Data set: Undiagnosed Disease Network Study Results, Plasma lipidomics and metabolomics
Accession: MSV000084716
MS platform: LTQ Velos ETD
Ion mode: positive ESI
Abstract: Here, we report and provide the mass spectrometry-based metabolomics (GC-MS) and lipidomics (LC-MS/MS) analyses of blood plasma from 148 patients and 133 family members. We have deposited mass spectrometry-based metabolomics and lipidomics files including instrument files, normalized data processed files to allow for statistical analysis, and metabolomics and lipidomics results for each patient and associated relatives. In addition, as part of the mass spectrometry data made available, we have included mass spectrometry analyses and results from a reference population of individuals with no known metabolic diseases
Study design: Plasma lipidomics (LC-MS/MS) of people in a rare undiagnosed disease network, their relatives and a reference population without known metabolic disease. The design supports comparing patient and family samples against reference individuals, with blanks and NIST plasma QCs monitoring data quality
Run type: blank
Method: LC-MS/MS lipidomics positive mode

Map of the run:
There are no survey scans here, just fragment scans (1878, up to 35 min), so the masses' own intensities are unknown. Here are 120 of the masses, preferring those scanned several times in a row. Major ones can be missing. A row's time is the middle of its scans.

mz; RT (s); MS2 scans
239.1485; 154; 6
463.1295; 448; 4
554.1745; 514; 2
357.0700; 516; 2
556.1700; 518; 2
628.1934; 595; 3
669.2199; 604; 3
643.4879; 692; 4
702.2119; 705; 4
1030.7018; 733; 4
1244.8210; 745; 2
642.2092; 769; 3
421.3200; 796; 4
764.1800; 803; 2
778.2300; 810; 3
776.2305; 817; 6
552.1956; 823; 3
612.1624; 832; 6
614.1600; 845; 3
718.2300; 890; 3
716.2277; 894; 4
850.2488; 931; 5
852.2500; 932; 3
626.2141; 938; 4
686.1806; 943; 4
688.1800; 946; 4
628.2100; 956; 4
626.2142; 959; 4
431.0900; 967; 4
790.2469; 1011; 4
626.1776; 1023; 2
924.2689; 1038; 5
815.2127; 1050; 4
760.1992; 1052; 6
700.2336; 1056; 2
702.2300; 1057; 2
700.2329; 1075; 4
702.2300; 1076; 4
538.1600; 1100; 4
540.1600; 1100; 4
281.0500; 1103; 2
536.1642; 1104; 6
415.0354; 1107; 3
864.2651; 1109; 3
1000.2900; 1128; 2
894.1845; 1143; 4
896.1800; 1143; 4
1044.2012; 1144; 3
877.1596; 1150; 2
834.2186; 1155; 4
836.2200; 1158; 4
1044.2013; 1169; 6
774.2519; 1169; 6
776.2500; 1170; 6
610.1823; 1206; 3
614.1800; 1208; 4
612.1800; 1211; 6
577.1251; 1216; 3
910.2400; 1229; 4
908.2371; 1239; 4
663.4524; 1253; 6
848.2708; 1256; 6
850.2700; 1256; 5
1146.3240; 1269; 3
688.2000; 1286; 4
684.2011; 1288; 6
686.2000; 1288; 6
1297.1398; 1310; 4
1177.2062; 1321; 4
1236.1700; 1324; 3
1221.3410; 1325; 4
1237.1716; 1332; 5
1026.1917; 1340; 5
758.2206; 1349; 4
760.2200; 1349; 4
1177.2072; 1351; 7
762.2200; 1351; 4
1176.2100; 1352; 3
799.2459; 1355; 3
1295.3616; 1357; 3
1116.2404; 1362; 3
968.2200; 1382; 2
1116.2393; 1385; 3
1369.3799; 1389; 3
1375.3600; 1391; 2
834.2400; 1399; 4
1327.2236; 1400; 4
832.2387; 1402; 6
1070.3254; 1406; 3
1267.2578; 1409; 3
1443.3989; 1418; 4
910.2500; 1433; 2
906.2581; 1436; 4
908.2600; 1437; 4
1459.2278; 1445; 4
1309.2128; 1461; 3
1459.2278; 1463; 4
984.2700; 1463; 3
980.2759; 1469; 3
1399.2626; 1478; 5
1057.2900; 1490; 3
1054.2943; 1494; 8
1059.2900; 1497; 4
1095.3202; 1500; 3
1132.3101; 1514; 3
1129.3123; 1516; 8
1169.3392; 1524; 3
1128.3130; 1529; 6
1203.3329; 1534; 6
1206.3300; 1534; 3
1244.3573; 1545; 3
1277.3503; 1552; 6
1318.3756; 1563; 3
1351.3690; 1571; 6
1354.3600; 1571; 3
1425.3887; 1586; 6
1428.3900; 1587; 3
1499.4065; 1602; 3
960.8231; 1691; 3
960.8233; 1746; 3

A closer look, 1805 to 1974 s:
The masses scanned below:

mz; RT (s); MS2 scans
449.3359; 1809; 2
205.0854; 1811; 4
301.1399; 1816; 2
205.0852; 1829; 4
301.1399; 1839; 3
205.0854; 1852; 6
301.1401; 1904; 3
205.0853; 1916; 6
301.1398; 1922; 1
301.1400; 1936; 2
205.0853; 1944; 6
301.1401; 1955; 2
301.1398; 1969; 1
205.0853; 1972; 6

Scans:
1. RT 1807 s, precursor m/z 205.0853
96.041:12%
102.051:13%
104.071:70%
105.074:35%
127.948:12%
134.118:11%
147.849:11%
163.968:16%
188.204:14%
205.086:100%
Tentative composition C12H13O3+. A better scan would help confirm this.

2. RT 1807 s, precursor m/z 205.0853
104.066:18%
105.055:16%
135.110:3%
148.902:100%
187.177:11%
Tentative composition C12H13O3+. A better scan would help confirm this. Some main peaks are unassigned, so the spectrum may be mixed.

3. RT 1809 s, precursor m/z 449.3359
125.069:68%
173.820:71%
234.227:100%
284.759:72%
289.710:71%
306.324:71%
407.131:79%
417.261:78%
Tentative composition C26H45N2O4+. A better scan would help confirm this.

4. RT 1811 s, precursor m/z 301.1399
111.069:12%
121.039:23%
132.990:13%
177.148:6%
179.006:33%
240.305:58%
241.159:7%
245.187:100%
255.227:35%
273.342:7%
Tentative composition C16H22NaO4+. A better scan would help confirm this.

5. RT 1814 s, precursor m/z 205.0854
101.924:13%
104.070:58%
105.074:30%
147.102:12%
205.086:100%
Tentative composition C12H13O3+. A better scan would help confirm this.

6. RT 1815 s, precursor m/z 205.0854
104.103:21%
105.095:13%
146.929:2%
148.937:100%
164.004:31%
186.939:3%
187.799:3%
Tentative composition C12H13O3+. A better scan would help confirm this. Some main peaks are unassigned, so the spectrum may be mixed.

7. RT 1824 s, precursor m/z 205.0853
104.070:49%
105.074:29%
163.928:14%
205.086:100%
Tentative composition C12H13O3+. A better scan would help confirm this.

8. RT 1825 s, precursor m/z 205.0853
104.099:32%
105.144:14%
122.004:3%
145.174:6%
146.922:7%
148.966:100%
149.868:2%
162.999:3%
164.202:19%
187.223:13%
Tentative composition C12H13O3+. A better scan would help confirm this. Some main peaks are unassigned, so the spectrum may be mixed.

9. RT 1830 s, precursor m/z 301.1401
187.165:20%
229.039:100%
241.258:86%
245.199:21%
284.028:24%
Tentative composition C16H22NaO4+. A better scan would help confirm this.

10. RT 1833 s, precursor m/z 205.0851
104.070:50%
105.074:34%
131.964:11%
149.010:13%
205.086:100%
Tentative composition C12H13O3+. A better scan would help confirm this.

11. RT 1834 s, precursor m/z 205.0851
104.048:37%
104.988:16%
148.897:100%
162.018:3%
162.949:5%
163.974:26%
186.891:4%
Tentative composition C12H13O3+. A better scan would help confirm this. Some main peaks are unassigned, so the spectrum may be mixed.

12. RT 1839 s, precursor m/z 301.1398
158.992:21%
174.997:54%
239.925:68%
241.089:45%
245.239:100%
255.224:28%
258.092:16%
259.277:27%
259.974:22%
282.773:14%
Tentative composition C16H22NaO4+. A better scan would help confirm this.

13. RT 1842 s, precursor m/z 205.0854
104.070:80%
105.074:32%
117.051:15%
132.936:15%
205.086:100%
Tentative composition C12H13O3+. A better scan would help confirm this.

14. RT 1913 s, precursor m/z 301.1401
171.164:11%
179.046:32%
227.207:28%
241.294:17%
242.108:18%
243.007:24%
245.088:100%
Tentative composition C16H22NaO4+. A better scan would help confirm this.

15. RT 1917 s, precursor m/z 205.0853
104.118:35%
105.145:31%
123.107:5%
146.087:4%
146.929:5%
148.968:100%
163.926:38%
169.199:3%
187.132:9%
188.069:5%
Tentative composition C12H13O3+. A better scan would help confirm this. Some main peaks are unassigned, so the spectrum may be mixed.

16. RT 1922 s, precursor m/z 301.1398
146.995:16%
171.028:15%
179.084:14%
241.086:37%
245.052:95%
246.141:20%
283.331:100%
Tentative composition C16H22NaO4+. A better scan would help confirm this.

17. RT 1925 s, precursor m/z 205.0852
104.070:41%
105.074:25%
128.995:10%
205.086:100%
Tentative composition C12H13O3+. A better scan would help confirm this.

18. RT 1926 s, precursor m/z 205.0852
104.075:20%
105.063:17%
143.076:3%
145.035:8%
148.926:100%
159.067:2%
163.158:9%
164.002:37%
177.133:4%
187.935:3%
Tentative composition C12H13O3+. A better scan would help confirm this. Some main peaks are unassigned, so the spectrum may be mixed.

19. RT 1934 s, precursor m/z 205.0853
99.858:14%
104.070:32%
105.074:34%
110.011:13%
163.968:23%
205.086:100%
Tentative composition C12H13O3+. A better scan would help confirm this.

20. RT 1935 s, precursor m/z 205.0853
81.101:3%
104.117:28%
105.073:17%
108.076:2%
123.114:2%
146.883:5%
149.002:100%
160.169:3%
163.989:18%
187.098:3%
Tentative composition C12H13O3+. A better scan would help confirm this. Some main peaks are unassigned, so the spectrum may be mixed.

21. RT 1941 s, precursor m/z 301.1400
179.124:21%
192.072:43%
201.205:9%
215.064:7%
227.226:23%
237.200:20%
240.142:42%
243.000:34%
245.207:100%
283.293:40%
Tentative composition C16H22NaO4+. A better scan would help confirm this.

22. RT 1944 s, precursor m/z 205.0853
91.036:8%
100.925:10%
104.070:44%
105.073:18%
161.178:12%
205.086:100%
The ion is C12H13O3+. A better scan would help confirm this.

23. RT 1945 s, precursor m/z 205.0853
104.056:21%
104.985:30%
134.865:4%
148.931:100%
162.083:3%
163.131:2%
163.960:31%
The ion is C12H13O3+. A better scan would help confirm this. Some main peaks are unassigned, so the spectrum may be mixed.

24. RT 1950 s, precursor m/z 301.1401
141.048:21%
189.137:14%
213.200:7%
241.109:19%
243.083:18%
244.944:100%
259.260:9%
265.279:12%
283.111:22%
Tentative composition C16H22NaO4+. A better scan would help confirm this.

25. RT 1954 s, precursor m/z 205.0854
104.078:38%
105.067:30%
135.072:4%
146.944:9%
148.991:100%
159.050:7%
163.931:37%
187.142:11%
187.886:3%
Tentative composition C12H13O3+. A better scan would help confirm this. Some main peaks are unassigned, so the spectrum may be mixed.

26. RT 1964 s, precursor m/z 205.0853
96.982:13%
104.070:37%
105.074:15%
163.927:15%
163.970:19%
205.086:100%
Tentative composition C12H13O3+. A better scan would help confirm this.

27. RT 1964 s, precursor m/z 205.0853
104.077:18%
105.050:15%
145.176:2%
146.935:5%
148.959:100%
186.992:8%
Tentative composition C12H13O3+. A better scan would help confirm this. Some main peaks are unassigned, so the spectrum may be mixed.

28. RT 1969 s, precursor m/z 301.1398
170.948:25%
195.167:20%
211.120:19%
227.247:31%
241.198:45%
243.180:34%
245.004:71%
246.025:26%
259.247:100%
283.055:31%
Tentative composition C16H22NaO4+. A better scan would help confirm this.

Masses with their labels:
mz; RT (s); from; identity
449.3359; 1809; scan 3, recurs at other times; tentatively C26H45N2O4+ (perhaps background, or a peak's tail)
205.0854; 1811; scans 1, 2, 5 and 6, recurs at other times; tentatively C12H13O3+ (perhaps background, or a peak's tail)
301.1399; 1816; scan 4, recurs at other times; tentatively C16H22NaO4+ (perhaps background, or a peak's tail)
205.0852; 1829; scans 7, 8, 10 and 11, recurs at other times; tentatively C12H13O3+ (perhaps background, or a peak's tail)
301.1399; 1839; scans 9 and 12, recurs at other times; tentatively C16H22NaO4+ (perhaps background, or a peak's tail)
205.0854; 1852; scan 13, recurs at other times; tentatively C12H13O3+ (perhaps background, or a peak's tail)
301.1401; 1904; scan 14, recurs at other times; tentatively C16H22NaO4+ (perhaps background, or a peak's tail)
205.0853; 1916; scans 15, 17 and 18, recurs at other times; tentatively C12H13O3+ (the spectrum may be mixed) (perhaps background, or a peak's tail)
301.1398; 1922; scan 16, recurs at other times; tentatively C16H22NaO4+ (perhaps background, or a peak's tail)
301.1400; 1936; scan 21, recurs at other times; tentatively C16H22NaO4+ (perhaps background, or a peak's tail)
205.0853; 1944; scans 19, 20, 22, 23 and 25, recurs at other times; tentatively C12H13O3+ (perhaps background, or a peak's tail)
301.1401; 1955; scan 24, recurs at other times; tentatively C16H22NaO4+ (perhaps background, or a peak's tail)
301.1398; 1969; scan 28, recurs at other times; tentatively C16H22NaO4+ (perhaps background, or a peak's tail)
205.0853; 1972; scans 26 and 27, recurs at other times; tentatively C12H13O3+ (perhaps background, or a peak's tail)